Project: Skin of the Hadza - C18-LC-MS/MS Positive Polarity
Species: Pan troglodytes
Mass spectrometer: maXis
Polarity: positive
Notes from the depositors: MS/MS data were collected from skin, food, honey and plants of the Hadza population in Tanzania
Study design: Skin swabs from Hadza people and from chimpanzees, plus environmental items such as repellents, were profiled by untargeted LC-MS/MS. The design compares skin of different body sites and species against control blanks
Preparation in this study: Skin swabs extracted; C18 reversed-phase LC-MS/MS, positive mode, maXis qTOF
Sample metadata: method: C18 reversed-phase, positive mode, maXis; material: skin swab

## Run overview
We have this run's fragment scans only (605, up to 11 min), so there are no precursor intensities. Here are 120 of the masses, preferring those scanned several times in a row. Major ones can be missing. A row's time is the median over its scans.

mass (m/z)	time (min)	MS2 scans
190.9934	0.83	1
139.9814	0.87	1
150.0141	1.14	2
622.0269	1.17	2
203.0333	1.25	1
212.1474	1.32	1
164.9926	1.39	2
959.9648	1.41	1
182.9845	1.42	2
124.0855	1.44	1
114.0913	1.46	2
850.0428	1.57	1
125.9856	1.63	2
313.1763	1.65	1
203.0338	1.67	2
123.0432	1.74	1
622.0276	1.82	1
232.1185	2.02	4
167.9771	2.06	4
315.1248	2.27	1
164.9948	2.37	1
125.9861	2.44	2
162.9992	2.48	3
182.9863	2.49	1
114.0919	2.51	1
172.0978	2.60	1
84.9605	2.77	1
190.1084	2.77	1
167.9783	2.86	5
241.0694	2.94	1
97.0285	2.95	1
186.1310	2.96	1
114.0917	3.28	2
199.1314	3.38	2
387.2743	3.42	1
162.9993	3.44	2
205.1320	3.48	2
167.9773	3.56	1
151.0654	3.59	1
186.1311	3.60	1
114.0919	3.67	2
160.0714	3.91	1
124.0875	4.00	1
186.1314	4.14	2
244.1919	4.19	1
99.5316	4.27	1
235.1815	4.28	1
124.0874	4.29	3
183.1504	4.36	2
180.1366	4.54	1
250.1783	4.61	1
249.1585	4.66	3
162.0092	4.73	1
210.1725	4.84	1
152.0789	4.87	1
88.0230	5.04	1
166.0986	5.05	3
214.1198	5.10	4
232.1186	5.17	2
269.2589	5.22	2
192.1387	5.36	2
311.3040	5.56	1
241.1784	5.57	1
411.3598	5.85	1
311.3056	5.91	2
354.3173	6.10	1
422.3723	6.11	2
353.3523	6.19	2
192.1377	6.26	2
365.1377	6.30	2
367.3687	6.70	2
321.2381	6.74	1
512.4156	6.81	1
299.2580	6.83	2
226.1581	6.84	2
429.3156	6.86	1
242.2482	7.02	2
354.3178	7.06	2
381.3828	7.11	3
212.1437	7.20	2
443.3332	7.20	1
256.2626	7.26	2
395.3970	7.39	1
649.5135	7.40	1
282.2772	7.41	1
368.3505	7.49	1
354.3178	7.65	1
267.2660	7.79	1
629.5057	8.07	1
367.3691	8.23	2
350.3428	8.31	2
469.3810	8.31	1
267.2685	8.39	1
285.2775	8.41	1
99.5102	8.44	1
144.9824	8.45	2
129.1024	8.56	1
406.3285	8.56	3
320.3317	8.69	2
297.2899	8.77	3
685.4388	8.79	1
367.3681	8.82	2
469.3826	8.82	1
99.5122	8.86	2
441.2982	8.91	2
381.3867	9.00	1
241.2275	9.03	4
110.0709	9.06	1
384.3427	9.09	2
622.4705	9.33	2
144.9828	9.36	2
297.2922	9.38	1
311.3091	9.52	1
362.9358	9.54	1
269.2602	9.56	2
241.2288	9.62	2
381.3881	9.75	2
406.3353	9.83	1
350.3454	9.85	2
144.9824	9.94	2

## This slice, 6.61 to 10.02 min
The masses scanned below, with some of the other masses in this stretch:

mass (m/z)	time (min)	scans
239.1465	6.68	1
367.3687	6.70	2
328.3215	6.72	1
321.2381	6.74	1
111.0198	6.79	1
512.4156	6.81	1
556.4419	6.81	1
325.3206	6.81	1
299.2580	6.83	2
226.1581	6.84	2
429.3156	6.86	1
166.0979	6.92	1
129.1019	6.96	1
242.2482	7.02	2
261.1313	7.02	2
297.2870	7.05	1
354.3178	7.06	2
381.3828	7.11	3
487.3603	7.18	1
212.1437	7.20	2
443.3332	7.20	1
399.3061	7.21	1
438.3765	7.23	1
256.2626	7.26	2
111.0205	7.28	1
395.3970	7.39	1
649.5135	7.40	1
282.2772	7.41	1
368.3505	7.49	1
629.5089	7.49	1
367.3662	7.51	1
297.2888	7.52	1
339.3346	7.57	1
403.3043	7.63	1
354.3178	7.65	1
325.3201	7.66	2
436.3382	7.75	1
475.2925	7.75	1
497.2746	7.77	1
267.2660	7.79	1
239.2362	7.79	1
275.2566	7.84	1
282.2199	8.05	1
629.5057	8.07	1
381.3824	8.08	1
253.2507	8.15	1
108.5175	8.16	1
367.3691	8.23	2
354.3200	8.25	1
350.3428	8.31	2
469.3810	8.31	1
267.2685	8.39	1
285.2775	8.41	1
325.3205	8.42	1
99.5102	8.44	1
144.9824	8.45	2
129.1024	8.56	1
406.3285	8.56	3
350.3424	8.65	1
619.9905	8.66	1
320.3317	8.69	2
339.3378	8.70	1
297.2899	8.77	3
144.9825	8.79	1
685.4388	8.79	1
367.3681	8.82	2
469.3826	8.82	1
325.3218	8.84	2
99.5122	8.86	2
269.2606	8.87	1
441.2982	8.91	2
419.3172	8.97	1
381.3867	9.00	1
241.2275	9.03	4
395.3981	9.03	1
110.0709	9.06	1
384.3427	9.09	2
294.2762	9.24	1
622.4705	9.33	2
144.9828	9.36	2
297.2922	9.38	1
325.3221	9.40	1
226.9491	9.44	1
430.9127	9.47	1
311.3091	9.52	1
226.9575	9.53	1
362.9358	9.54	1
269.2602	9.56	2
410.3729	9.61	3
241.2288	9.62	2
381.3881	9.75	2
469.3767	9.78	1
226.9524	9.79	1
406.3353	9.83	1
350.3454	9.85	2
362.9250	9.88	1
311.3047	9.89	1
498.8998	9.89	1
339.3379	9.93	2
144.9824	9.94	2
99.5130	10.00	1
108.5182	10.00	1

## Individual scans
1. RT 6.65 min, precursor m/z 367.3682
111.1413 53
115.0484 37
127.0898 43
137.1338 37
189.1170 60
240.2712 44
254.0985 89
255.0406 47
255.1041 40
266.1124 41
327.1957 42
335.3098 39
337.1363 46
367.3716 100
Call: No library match. Formula: undetermined. Low-mass fragments fit 137.1338 C10H17+.

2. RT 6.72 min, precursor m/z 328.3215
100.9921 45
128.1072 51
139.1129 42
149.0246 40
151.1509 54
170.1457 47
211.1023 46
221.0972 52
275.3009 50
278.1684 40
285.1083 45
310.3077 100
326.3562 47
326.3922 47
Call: Tentative composition C20H42NO2+. Some main peaks are unassigned, so the spectrum may be mixed.

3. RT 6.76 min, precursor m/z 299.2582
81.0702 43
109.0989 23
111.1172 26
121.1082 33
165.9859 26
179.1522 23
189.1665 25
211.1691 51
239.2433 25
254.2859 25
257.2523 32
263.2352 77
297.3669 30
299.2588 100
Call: Ion formula C18H35O3+; adduct and structure open. Some main peaks are unassigned, so the spectrum may be mixed.

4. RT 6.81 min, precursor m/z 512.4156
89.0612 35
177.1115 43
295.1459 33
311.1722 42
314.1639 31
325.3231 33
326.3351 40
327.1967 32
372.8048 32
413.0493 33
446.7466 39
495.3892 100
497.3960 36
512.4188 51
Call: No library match. Formula: undetermined. Neutral losses: NH3 to 495.3892. Low-mass fragments fit 89.0612 C4H9O2+. Commonly read as 89.0612 (polyethylene glycol unit), though other structures fit.

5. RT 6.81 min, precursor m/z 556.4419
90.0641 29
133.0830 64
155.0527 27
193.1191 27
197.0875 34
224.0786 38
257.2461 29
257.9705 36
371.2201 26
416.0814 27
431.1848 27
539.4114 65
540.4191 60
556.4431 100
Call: Tentative composition C28H62NO9+. This scan alone may not settle the call. Some main peaks are unassigned, so the spectrum may be mixed.

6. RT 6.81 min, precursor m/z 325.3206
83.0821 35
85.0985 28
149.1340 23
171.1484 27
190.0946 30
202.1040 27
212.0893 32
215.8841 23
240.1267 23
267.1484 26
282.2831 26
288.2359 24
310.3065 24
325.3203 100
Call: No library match. Formula: undetermined.

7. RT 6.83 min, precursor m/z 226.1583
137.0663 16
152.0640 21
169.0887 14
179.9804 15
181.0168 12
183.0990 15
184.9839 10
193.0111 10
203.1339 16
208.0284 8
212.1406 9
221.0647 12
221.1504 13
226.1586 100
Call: Tentative composition C16H20N+. This scan alone may not settle the call. Some main peaks are unassigned, so the spectrum may be mixed.

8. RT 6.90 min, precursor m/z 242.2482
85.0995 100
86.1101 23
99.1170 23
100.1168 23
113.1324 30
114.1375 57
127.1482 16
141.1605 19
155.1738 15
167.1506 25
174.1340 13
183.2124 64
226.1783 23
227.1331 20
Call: Tentative composition C15H32NO+. This scan alone may not settle the call. Some main peaks are unassigned, so the spectrum may be mixed.

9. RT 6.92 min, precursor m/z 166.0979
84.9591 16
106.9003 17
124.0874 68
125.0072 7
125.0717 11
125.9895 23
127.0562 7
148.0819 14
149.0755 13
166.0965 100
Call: Tentative composition C8H12N3O+. This scan alone may not settle the call.

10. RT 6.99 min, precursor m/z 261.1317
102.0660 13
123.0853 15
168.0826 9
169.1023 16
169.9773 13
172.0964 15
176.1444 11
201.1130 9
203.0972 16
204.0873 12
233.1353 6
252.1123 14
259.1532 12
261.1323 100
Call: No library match. Formula: undetermined. Neutral losses: CO to 233.1353. Low-mass fragments fit 169.1023 C13H13+.

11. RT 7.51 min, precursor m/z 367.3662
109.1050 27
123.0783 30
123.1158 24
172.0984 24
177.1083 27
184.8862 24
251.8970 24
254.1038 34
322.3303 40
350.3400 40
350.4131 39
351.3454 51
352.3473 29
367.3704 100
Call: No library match. Formula: undetermined. Neutral losses: NH3 to 350.3400.

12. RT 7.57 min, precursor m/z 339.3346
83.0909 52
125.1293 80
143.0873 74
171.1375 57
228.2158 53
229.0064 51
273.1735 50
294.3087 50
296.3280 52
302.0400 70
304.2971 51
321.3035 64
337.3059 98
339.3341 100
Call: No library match. Formula: undetermined. Neutral losses: H2O + NH3 to 304.2971, HNCO to 296.3280.

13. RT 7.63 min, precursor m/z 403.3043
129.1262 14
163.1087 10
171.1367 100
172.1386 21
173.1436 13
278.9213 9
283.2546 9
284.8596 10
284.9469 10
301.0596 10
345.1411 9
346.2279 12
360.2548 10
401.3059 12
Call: Tentative composition C22H43O6+. This scan alone may not settle the call.

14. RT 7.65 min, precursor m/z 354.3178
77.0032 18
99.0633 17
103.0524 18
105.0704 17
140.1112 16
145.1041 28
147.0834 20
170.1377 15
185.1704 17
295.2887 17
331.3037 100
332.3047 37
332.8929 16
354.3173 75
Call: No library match. Formula: undetermined. Low-mass fragments fit 105.0704 C8H9+.

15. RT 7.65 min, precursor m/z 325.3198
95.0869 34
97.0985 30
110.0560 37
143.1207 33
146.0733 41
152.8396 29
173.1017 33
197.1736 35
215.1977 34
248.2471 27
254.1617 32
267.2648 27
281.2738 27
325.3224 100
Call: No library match. Formula: undetermined. Low-mass fragments fit 95.0869 C7H11+.

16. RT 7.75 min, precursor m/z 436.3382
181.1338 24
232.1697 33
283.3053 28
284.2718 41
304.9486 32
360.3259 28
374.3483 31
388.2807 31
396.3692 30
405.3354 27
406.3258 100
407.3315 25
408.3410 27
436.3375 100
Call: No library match. Formula: undetermined. Neutral losses: CO to 408.3410, CH2O to 406.3258.

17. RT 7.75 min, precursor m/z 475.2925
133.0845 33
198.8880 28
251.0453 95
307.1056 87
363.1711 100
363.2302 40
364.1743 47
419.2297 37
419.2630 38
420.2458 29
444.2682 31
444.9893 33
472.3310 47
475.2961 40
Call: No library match. Formula: undetermined. Neutral losses: C4H8 to 419.2297.

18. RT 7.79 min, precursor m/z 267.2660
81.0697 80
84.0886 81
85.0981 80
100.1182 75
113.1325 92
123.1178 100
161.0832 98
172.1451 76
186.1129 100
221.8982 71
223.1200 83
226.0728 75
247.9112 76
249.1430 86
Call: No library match. Formula: undetermined. Low-mass fragments fit 113.1325 C8H17+.

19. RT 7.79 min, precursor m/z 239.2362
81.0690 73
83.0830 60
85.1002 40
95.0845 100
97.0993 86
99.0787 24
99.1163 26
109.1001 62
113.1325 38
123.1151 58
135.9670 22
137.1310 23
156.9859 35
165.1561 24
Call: Ion formula C16H31O+; adduct and structure open. This scan alone may not settle the call. Some main peaks are unassigned, so the spectrum may be mixed.

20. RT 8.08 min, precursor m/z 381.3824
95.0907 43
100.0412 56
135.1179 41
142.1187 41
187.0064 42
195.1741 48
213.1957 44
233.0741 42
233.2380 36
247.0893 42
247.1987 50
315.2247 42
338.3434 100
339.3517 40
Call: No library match. Formula: undetermined. Low-mass fragments fit 135.1179 C10H15+.

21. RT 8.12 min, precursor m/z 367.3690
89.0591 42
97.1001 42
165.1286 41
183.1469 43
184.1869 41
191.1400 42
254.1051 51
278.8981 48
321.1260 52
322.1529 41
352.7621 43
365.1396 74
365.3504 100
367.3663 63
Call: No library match. Formula: undetermined. Low-mass fragments fit 97.1001 C7H13+, 89.0591 C4H9O2+. Commonly read as 89.0591 (polyethylene glycol unit), though other structures fit.

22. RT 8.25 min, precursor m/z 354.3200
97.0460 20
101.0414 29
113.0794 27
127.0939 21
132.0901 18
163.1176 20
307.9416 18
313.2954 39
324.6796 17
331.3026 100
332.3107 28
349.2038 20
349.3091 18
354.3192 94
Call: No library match. Formula: undetermined.

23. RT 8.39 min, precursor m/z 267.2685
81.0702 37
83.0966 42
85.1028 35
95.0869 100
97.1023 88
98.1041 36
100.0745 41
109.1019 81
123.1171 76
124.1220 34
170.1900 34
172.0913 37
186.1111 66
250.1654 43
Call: Ion formula C18H35O+; adduct and structure open. Some main peaks are unassigned, so the spectrum may be mixed.

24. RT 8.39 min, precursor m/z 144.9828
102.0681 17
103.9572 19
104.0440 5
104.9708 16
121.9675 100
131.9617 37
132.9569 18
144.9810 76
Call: Reads as inorganic or metal-containing ion.

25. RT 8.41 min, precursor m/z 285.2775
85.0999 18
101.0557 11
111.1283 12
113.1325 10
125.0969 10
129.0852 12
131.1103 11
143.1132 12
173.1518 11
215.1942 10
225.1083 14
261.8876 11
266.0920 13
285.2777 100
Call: Ion formula C18H37O2+; adduct and structure open. This scan alone may not settle the call.

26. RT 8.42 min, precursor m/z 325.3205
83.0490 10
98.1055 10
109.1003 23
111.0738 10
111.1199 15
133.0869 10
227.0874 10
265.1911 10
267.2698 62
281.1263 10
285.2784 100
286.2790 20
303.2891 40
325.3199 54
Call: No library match. Formula: undetermined.

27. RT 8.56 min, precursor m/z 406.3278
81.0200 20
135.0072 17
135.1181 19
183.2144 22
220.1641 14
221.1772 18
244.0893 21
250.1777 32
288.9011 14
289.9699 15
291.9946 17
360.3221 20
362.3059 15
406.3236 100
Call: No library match. Formula: undetermined. Neutral losses: CH2O2 to 360.3221. Low-mass fragments fit 135.1181 C10H15+.

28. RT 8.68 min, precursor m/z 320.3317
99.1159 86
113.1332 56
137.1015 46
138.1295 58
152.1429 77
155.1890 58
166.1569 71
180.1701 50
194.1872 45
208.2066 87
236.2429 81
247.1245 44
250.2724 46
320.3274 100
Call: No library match. Formula: undetermined. Low-mass fragments fit 138.1295 C9H16N+, 113.1332 C8H17+, 99.1159 C7H15+.

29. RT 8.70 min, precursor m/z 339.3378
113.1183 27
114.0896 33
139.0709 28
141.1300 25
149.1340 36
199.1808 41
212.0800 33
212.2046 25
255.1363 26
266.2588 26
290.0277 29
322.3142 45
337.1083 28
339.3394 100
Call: Tentative composition C21H43N2O+. Some main peaks are unassigned, so the spectrum may be mixed.

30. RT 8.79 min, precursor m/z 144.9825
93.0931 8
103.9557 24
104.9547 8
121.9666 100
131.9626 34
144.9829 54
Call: Probably not a sample metabolite as such: iron adduct ion, FeC3H7NO2+.

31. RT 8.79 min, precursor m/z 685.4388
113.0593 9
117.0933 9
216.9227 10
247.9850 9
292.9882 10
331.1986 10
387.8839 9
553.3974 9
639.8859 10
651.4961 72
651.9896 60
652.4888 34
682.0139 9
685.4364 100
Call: Ion formula C42H63NaO4P+; adduct and structure open. Another ion of the same compound would help confirm this. Some main peaks are unassigned, so the spectrum may be mixed.

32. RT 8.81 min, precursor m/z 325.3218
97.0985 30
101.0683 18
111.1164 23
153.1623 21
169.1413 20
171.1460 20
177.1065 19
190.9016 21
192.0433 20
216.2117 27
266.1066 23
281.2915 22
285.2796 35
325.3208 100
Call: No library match. Formula: undetermined. Low-mass fragments fit 111.1164 C8H15+.

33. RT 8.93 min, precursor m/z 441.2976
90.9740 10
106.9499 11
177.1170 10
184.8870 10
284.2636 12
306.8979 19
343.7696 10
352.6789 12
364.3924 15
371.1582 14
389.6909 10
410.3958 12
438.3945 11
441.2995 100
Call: Tentative composition C26H42NaO4+. Another ion of the same compound would help confirm this. Some main peaks are unassigned, so the spectrum may be mixed.

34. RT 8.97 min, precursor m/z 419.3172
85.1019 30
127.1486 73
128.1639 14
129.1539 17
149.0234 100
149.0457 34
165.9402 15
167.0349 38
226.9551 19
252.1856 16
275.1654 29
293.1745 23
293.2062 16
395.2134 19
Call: Ion C26H43O4+, likely [M+H]+ of C26H42O4; structure open.

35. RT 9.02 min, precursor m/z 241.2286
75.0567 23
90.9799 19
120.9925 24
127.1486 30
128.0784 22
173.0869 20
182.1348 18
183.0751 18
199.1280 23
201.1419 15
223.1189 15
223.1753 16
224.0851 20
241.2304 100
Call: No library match. Formula: undetermined. Low-mass fragments fit 127.1486 C9H19+, 75.0567 C2H7N2O+.

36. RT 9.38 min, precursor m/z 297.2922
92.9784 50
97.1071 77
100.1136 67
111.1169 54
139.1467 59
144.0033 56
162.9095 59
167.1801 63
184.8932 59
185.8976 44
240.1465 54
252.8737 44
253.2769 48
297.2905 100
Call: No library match. Formula: undetermined. Low-mass fragments fit 167.1801 C12H23+, 111.1169 C8H15+, 100.1136 C6H14N+.

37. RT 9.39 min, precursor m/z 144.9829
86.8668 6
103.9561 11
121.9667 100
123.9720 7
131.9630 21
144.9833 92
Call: Probably not a sample metabolite as such: iron adduct ion, FeC3H7NO2+.

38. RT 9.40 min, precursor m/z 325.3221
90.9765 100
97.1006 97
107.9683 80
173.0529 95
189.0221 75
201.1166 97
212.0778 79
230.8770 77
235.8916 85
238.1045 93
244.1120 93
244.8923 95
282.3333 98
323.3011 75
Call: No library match. Formula: undetermined. Low-mass fragments fit 97.1006 C7H13+.

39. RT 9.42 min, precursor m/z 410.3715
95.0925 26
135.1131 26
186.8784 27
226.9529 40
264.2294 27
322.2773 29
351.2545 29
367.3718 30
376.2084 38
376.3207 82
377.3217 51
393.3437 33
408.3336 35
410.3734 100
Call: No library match. Formula: undetermined. Neutral losses: NH3 to 393.3437.

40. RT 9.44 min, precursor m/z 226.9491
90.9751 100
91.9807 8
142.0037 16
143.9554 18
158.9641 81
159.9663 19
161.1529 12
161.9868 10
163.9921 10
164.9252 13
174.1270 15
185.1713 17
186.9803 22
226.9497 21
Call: Reads as salt cluster ion.

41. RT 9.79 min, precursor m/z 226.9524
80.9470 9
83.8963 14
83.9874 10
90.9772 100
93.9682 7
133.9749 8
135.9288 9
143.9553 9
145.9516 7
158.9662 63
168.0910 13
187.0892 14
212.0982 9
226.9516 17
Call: Reads as salt cluster ion.

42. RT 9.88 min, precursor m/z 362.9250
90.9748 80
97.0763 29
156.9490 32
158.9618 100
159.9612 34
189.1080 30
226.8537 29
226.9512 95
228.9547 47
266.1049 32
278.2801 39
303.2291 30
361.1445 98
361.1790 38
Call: Reads as salt cluster ion. This scan alone may not settle the call.

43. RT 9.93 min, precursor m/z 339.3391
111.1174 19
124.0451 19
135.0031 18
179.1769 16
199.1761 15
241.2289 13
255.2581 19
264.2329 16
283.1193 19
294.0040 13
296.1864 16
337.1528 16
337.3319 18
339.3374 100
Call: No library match. Formula: undetermined. Low-mass fragments fit 111.1174 C8H15+.

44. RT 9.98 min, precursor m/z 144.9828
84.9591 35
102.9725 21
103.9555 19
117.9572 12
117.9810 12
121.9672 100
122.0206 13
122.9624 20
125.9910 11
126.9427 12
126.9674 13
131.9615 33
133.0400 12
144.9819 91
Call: Reads as inorganic or metal-containing ion. This scan alone may not settle the call.

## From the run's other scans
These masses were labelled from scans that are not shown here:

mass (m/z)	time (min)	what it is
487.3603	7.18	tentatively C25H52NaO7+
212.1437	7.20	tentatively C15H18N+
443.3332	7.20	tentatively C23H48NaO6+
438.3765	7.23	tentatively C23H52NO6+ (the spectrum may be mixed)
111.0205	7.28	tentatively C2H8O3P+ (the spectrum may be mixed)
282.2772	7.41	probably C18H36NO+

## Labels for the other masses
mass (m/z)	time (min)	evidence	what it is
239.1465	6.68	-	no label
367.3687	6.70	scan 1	no label
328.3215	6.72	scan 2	tentatively C20H42NO2+ (the spectrum may be mixed)
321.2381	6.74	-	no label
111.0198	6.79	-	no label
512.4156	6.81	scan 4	no label
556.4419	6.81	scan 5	tentatively C28H62NO9+ (the spectrum may be mixed)
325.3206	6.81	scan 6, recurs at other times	no label (perhaps background, or a peak's tail)
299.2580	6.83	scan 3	probably C18H35O3+ (the spectrum may be mixed)
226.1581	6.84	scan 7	tentatively C16H20N+ (the spectrum may be mixed)
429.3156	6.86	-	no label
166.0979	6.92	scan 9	tentatively C8H12N3O+
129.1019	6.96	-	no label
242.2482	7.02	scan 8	tentatively C15H32NO+ (the spectrum may be mixed)
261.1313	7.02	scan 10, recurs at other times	no label (perhaps background, or a peak's tail)
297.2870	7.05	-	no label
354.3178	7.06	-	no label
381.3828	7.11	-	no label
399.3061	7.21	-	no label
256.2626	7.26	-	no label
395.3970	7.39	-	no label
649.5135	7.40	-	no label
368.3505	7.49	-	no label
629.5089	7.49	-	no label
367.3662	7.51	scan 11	no label
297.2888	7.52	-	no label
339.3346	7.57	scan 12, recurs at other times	no label (perhaps background, or a peak's tail)
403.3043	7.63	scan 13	tentatively C22H43O6+
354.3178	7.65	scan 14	no label
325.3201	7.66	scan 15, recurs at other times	no label (perhaps background, or a peak's tail)
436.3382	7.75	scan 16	no label
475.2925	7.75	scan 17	no label
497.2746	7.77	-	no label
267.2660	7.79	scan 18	no label
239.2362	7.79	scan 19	probably C16H31O+ (the spectrum may be mixed)
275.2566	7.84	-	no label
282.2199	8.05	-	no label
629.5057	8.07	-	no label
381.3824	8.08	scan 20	no label
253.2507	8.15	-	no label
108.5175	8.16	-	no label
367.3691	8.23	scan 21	no label
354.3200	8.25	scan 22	no label
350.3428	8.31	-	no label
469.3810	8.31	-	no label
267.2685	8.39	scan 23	probably C18H35O+ (the spectrum may be mixed)
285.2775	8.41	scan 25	probably C18H37O2+
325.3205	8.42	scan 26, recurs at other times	no label (perhaps background, or a peak's tail)
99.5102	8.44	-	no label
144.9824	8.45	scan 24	probably an inorganic or metal-containing ion
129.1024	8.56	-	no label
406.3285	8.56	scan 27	no label
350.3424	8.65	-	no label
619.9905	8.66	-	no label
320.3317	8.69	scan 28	no label
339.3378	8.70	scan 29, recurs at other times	tentatively C21H43N2O+ (the spectrum may be mixed) (perhaps background, or a peak's tail)
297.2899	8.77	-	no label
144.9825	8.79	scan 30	probably an iron adduct ion
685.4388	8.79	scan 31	probably C42H63NaO4P+ (the spectrum may be mixed)
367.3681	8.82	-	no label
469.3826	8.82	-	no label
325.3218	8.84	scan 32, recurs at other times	no label (perhaps background, or a peak's tail)
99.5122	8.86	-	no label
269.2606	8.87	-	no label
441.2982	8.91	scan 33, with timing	probably [M+Na]+ of the molecule that gives 419.3172 (C26H42O4)
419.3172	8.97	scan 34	probably C26H42O4 [M+H]+
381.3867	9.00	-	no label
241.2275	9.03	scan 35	no label
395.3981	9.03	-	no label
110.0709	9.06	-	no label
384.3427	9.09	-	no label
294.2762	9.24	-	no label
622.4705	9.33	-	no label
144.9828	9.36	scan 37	probably an iron adduct ion
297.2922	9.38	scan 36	no label
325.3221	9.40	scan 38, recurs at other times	no label (perhaps background, or a peak's tail)
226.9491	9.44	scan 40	probably a salt cluster ion
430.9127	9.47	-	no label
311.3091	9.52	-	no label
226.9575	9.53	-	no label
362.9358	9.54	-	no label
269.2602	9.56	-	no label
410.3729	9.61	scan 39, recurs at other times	no label (perhaps background, or a peak's tail)
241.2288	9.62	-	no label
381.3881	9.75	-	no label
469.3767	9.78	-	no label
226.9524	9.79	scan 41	probably a salt cluster ion
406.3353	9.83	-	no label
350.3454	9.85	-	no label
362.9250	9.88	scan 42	probably a salt cluster ion
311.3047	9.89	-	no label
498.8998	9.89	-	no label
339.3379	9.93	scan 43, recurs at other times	no label (perhaps background, or a peak's tail)
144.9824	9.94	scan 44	probably an inorganic or metal-containing ion
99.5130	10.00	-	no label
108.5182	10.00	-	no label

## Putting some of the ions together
- At 8.97 min, 2 masses probably come from one molecule, C26H42O4: 419.3172 [M+H]+ and 441.2982 [M+Na]+.